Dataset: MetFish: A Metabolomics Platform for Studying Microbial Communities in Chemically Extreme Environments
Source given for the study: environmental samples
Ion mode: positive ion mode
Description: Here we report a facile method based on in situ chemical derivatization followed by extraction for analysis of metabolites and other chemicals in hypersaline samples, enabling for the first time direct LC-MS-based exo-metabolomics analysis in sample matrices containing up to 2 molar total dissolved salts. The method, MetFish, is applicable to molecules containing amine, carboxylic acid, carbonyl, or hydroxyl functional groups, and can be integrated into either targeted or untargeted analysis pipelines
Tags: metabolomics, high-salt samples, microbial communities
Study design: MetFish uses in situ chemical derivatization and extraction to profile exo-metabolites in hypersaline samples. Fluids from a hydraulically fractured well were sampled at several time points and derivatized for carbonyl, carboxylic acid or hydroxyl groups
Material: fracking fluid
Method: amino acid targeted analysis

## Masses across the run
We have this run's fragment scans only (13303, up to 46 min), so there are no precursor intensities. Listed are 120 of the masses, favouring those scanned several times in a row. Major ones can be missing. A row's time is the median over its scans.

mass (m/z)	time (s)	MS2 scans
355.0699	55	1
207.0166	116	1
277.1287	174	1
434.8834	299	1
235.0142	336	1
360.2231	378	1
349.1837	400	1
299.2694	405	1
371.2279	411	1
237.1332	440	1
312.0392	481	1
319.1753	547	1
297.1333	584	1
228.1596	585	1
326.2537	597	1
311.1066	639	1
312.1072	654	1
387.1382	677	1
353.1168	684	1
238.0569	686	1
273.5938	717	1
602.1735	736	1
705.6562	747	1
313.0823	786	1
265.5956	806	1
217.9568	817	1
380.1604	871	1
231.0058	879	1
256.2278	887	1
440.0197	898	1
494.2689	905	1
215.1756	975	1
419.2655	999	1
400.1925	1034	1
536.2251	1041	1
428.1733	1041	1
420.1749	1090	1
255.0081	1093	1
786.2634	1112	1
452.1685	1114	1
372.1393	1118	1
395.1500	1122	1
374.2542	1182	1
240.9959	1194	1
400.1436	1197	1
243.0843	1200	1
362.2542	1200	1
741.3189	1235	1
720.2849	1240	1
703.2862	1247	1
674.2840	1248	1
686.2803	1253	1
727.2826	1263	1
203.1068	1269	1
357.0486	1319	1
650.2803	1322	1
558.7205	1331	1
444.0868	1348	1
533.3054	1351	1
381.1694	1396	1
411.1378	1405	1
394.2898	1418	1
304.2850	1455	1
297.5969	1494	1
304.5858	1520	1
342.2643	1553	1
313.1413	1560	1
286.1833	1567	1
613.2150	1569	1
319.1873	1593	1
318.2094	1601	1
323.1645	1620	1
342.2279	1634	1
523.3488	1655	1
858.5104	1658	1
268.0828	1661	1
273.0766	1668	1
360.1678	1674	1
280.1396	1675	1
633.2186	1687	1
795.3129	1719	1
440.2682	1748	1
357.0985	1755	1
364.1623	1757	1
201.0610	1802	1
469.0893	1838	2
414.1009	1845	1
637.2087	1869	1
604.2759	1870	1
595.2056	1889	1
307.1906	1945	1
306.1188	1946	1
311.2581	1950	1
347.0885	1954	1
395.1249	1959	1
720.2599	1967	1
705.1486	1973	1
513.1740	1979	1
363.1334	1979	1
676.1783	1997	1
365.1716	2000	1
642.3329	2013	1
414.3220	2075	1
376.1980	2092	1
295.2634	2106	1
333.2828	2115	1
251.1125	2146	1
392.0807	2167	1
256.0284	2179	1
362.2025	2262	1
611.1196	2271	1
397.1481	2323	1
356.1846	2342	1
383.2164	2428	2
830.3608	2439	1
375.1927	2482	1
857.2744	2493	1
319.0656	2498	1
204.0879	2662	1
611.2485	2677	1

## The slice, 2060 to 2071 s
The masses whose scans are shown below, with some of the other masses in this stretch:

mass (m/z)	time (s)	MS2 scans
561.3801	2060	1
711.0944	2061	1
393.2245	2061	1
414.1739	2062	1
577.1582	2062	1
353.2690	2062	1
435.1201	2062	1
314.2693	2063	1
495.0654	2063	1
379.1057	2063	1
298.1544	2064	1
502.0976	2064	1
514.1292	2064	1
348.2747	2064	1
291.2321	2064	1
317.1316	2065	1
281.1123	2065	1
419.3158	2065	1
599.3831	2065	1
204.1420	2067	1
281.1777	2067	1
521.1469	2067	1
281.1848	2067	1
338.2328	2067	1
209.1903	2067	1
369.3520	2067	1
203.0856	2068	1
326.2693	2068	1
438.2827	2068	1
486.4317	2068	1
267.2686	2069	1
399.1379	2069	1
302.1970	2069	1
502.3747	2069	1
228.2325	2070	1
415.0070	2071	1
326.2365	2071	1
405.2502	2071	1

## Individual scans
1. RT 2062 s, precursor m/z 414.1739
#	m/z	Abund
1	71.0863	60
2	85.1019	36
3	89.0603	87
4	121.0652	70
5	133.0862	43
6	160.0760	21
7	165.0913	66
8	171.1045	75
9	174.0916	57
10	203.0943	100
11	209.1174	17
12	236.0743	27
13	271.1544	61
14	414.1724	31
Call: Fragments with one fitting formula: 121.0652 C8H9O+, 89.0603 C4H9O2+, 85.1019 C6H13+, 71.0863 C5H11+. Possible markers: 89.0603 (polyethylene glycol unit). Ranked ion formulas (unconfirmed): C17H29NNaO9+, score 0.27. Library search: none.

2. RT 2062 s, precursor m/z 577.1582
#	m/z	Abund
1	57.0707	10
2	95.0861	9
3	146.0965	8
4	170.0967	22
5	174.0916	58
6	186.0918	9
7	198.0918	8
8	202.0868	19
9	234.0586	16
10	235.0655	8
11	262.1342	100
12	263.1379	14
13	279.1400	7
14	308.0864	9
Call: Fragments with one fitting formula: 146.0965 C10H12N+, 95.0861 C7H11+, 57.0707 C4H9+. Formula: undetermined. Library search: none.

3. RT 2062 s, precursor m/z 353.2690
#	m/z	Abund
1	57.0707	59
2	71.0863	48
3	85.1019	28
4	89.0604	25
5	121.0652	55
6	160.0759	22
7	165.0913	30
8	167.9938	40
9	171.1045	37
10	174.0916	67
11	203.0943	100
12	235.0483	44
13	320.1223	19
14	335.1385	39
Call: Best ion formula, uncertain: C21H37O4+. Much of the strong signal is not assigned to this ion.

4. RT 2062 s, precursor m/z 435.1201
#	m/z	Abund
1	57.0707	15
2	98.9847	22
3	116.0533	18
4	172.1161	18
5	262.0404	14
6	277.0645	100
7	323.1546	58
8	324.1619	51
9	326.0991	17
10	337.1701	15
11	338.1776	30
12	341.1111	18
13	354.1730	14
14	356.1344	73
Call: Fragments with one fitting formula: 57.0707 C4H9+. Formula: undetermined. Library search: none.

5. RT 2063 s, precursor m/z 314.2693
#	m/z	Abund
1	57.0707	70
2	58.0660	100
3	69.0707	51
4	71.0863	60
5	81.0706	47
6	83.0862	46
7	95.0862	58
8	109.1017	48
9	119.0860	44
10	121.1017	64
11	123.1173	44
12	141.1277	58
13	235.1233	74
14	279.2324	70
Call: The ion is C18H36NO3+.
Annotated peaks: m/z 57.0707 C4H9+; m/z 69.0707 C5H9+; m/z 71.0863 C5H11+; m/z 81.0706 C6H9+; m/z 83.0862 C6H11+; m/z 95.0862 C7H11+; m/z 109.1017 C8H13+; m/z 119.0860 C9H11+; m/z 121.1017 C9H13+; m/z 123.1173 C9H15+ (C9H21NO3 lost); m/z 141.1277 C9H17O+ (C9H19NO2 lost); m/z 279.2324 C18H31O2+ (H2O + NH3 lost)

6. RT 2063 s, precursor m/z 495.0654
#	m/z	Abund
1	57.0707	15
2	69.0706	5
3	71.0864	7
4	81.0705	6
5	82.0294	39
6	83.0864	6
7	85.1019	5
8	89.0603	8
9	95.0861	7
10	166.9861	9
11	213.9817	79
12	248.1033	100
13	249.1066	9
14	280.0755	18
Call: Fragments with one fitting formula: 95.0861 C7H11+, 89.0603 C4H9O2+, 83.0864 C6H11+, 82.0294 C4H4NO+, 81.0705 C6H9+, 71.0864 C5H11+, 57.0707 C4H9+. Formula: undetermined. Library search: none.

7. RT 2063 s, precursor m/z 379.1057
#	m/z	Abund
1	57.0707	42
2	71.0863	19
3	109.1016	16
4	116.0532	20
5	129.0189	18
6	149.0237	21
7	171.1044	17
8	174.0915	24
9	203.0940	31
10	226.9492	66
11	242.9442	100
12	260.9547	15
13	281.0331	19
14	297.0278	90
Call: Fragments with one fitting formula: 109.1016 C8H13+, 71.0863 C5H11+, 57.0707 C4H9+. Formula: undetermined. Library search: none.

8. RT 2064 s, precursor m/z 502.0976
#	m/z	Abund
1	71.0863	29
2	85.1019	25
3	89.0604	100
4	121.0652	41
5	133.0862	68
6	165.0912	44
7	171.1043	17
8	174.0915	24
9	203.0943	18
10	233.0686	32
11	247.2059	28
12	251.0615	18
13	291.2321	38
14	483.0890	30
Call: Fragments with one fitting formula: 121.0652 C8H9O+, 89.0604 C4H9O2+, 85.1019 C6H13+, 71.0863 C5H11+. Possible markers: 89.0604 (polyethylene glycol unit). Ranked ion formulas (unconfirmed): C23H25BrN3O5+, score 0.11. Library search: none.

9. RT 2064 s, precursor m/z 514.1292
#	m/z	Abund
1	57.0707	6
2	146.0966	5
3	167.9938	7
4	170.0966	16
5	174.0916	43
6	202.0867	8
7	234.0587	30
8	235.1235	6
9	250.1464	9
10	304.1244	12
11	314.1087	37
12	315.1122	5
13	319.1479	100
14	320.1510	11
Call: Fragments with one fitting formula: 146.0966 C10H12N+, 57.0707 C4H9+. Formula: undetermined. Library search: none.

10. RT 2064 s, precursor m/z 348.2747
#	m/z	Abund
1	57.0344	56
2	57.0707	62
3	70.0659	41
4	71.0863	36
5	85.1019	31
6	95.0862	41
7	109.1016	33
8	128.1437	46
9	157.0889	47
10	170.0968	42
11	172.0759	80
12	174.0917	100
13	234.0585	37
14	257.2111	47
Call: Best ion formula, uncertain: C18H38NO5+.

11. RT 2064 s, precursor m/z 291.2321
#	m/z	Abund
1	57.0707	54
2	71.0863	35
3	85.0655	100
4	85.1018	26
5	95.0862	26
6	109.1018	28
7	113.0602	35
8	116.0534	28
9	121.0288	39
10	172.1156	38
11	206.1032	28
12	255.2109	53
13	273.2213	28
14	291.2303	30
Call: C19H31O2+; most likely C19H30O2 as [M+H]+. No structure assigned.
Annotated peaks: m/z 57.0707 C4H9+; m/z 71.0863 C5H11+; m/z 85.0655 C5H9O+; m/z 85.1018 C6H13+; m/z 95.0862 C7H11+ (C12H20O2 lost); m/z 109.1018 C8H13+ (C11H18O2 lost); m/z 113.0602 C6H9O2+ (C13H22 lost); m/z 121.0288 C7H5O2+ (C12H26 lost); m/z 291.2303 C19H31O2+ (precursor)
Possible structures for C19H30O2 [M+H]+ (probability): androst-5-en-3beta,17beta-diol, CC12CCC(O)CC1=CCC1C2CCC2(C)C(O)CCC12, p=0.41; CC(=O)OC1CCC2C(CCC3C4CCCC4CCC23)C1 (in silico), p=0.05; Cetadiol, CC12CCC3C(CC=C4CC(O)CCC43C)C1CC(O)C2, p=0.04; none of these, p=0.50

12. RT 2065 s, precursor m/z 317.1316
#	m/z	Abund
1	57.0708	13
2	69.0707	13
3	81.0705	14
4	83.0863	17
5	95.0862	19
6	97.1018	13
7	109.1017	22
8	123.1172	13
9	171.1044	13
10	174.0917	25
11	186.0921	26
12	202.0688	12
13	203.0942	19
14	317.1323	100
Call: Fragments with one fitting formula: 123.1172 C9H15+, 109.1017 C8H13+, 97.1018 C7H13+, 95.0862 C7H11+, 83.0863 C6H11+, 81.0705 C6H9+, 69.0707 C5H9+, 57.0708 C4H9+. Ranked ion formulas (unconfirmed): C17H21N2O2S+, score 0.47. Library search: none.

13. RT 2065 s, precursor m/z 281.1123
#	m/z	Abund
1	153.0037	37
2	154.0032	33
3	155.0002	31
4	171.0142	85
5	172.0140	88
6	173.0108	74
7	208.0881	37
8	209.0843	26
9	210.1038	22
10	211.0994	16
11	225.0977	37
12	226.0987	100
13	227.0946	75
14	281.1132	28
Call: Formula: undetermined. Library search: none.

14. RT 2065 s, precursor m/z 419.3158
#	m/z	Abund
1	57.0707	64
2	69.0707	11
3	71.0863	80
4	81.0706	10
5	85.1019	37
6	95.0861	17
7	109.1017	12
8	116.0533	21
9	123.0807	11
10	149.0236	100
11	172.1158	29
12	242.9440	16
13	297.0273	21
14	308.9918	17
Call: [M+H]+ of C26H42O4; best candidate, uncertain: Maxacalcitol, C=C1C(=CC=C2CCCC3(C)C2CCC3C(C)OCCC(C)(C)O)CC(O)CC1O. Class: Benzene and substituted derivatives.
Annotated peaks: m/z 57.0707 C4H9+; m/z 69.0707 C5H9+; m/z 71.0863 C5H11+; m/z 81.0706 C6H9+; m/z 85.1019 C6H13+; m/z 95.0861 C7H11+; m/z 109.1017 C8H13+; m/z 123.0807 C8H11O+; m/z 149.0236 C8H5O3+
Possible structures for C26H42O4 [M+H]+ (probability): Maxacalcitol, C=C1C(=CC=C2CCCC3(C)C2CCC3C(C)OCCC(C)(C)O)CC(O)CC1O, p=0.56; Diisononyl phthalate, CC(C)CCCCCCOC(=O)c1ccccc1C(=O)OCCCCCCC(C)C, p=0.06; Octyl decyl phthalate, CCCCCCCCCCOC(=O)c1ccccc1C(=O)OCCCCCCCC, p=0.04; none of these, p=0.34

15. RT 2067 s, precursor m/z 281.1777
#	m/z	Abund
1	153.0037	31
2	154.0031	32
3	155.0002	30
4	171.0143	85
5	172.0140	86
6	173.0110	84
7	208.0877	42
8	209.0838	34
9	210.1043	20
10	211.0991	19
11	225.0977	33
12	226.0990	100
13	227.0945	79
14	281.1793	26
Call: Formula: undetermined. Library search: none.

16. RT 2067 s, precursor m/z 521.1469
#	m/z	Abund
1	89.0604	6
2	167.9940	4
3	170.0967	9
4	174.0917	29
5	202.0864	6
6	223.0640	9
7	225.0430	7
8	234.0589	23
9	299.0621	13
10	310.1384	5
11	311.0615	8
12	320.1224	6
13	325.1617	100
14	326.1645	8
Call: Fragments with one fitting formula: 89.0604 C4H9O2+. Formula: undetermined. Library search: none.

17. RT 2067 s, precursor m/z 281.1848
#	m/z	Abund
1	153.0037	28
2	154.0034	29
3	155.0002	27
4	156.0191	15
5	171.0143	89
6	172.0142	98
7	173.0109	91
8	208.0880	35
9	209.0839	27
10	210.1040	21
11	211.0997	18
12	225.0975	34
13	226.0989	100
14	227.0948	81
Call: Formula: undetermined. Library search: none.

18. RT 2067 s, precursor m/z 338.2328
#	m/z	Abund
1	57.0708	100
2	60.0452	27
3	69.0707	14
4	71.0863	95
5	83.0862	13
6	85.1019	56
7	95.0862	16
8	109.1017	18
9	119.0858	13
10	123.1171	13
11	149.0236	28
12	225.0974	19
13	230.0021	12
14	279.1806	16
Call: The ion is C19H32NO4+.
Annotated peaks: m/z 57.0708 C4H9+; m/z 69.0707 C5H9+; m/z 71.0863 C5H11+; m/z 83.0862 C6H11+; m/z 85.1019 C6H13+; m/z 95.0862 C7H11+; m/z 109.1017 C8H13+; m/z 119.0858 C9H11+; m/z 123.1171 C9H15+; m/z 149.0236 C8H5O3+

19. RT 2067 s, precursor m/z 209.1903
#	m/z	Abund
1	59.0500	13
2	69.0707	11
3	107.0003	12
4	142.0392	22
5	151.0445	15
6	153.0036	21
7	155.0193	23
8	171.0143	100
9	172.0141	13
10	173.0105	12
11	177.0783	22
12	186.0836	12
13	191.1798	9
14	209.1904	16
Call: Best ion formula, uncertain: C14H25O+. Much of the strong signal is not assigned to this ion.

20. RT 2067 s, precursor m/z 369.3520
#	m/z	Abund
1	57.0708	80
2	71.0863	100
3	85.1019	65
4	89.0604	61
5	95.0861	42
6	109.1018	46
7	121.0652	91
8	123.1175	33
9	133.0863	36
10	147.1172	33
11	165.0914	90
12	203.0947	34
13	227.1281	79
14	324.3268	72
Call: Best ion formula, uncertain: C27H45+.

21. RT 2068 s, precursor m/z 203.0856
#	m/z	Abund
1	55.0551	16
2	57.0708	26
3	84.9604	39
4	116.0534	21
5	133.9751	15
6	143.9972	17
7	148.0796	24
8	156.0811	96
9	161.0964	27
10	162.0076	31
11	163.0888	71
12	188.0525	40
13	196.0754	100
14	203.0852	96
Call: Fragments with one fitting formula: 57.0708 C4H9+, 55.0551 C4H7+. Formula: undetermined. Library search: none.

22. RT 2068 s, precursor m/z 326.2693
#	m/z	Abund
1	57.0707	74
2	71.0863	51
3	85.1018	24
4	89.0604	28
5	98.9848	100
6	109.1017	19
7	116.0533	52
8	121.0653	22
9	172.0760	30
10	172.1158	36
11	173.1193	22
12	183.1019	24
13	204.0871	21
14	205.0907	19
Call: Best ion formula, uncertain: C19H36NO3+.

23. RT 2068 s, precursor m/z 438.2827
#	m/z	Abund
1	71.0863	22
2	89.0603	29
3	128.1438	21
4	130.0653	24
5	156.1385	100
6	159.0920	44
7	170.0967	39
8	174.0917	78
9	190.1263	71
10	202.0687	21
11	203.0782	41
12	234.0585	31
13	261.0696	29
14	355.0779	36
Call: Fragments with one fitting formula: 159.0920 C10H11N2+, 130.0653 C9H8N+, 128.1438 C8H18N+, 89.0603 C4H9O2+, 71.0863 C5H11+. Possible markers: 159.0920 (tryptophan immonium), 130.0653 (indole methylene), 89.0603 (polyethylene glycol unit). Formula: undetermined. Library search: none.

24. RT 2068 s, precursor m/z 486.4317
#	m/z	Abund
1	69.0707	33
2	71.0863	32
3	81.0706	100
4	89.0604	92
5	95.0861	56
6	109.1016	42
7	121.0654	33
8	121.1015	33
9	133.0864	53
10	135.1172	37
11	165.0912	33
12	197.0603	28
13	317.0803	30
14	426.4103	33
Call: The ion is C32H56NO2+.
Annotated peaks: m/z 69.0707 C5H9+; m/z 71.0863 C5H11+; m/z 81.0706 C6H9+; m/z 95.0861 C7H11+; m/z 109.1016 C8H13+; m/z 121.0654 C8H9O+; m/z 121.1015 C9H13+; m/z 135.1172 C10H15+; m/z 165.0912 C10H13O2+; m/z 426.4103 C30H52N+ (C2H4O2 lost)

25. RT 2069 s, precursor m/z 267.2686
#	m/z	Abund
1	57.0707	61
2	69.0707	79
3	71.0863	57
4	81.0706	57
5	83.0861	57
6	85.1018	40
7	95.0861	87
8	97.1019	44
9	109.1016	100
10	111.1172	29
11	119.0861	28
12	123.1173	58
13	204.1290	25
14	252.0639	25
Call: The ion is C18H35O+.
Annotated peaks: m/z 57.0707 C4H9+; m/z 69.0707 C5H9+ (C13H26O lost); m/z 71.0863 C5H11+ (C13H24O lost); m/z 81.0706 C6H9+ (C12H26O lost); m/z 83.0861 C6H11+ (C12H24O lost); m/z 85.1018 C6H13+ (C12H22O lost); m/z 95.0861 C7H11+ (C11H24O lost); m/z 97.1019 C7H13+ (C11H22O lost); m/z 109.1016 C8H13+ (C10H22O lost); m/z 111.1172 C8H15+ (C10H20O lost); m/z 123.1173 C9H15+ (C9H20O lost)

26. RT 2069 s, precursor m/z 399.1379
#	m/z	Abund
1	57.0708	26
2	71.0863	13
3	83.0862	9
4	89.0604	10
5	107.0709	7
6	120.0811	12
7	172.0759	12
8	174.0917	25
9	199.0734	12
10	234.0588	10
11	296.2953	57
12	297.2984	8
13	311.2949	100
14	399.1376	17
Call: The ion is C21H23N2O4S+. Much of the strong signal is not assigned to this ion.

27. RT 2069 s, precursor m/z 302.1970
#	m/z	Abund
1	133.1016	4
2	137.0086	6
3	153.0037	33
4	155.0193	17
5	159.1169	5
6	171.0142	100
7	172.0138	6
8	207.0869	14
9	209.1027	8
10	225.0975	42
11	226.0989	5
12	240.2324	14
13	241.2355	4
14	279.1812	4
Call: Best ion formula, uncertain: C15H28NO5+. The call may need more than this one scan. Much of the strong signal is not assigned to this ion.

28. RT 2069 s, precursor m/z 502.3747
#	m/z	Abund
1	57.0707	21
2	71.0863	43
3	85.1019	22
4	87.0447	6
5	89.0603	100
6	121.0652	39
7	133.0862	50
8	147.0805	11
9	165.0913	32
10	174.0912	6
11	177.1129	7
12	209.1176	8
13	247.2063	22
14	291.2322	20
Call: C27H52NO7+; most likely C27H48O7 as [M+NH4]+. No structure assigned.
Annotated peaks: m/z 57.0707 C4H9+; m/z 71.0863 C5H11+; m/z 85.1019 C6H13+; m/z 87.0447 C4H7O2+; m/z 121.0652 C8H9O+; m/z 147.0805 C10H11O+; m/z 165.0913 C10H13O2+; m/z 209.1176 C12H17O3+; m/z 247.2063 C17H27O+
Possible structures for C27H48O7 [M+NH4]+ (probability): CCCCCCC(C)(C)c1ccc(OCCOCCOCCOCCOCCOCCO)cc1, p=0.21; CCCCCCCCCc1ccc(OCCOCCOCCOCCOCCOCCO)cc1, p=0.14; none of these, p=0.65

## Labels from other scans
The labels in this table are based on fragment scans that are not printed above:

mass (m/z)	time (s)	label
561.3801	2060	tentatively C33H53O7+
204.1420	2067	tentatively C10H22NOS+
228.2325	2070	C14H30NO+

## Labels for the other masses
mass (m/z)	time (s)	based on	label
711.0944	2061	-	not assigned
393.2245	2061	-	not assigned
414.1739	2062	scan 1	not assigned
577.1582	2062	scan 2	not assigned
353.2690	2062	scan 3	tentatively C21H37O4+ (the spectrum may be mixed)
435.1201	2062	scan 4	not assigned
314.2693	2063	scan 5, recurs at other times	C18H36NO3+ (perhaps background, or a peak's tail)
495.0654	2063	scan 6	not assigned
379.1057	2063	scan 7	not assigned
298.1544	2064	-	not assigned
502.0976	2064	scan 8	not assigned
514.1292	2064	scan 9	not assigned
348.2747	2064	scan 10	tentatively C18H38NO5+
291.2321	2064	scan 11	probably C19H30O2 [M+H]+
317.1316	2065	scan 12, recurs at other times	not assigned (perhaps background, or a peak's tail)
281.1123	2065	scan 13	not assigned
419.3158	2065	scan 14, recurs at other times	tentatively Maxacalcitol, C26H42O4 [M+H]+ (perhaps background, or a peak's tail)
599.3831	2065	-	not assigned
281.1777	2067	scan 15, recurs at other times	not assigned (perhaps background, or a peak's tail)
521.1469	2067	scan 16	not assigned
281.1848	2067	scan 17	not assigned
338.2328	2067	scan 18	C19H32NO4+
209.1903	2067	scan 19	tentatively C14H25O+ (the spectrum may be mixed)
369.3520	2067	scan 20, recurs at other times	tentatively C27H45+ (perhaps background, or a peak's tail)
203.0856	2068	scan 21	not assigned
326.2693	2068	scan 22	tentatively C19H36NO3+
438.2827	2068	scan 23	not assigned
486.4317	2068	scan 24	C32H56NO2+
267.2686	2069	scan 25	C18H35O+
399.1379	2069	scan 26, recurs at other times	probably C21H23N2O4S+ (the spectrum may be mixed) (perhaps background, or a peak's tail)
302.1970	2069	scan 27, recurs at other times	tentatively C15H28NO5+ (the spectrum may be mixed) (perhaps background, or a peak's tail)
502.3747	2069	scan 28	probably C27H48O7 [M+NH4]+
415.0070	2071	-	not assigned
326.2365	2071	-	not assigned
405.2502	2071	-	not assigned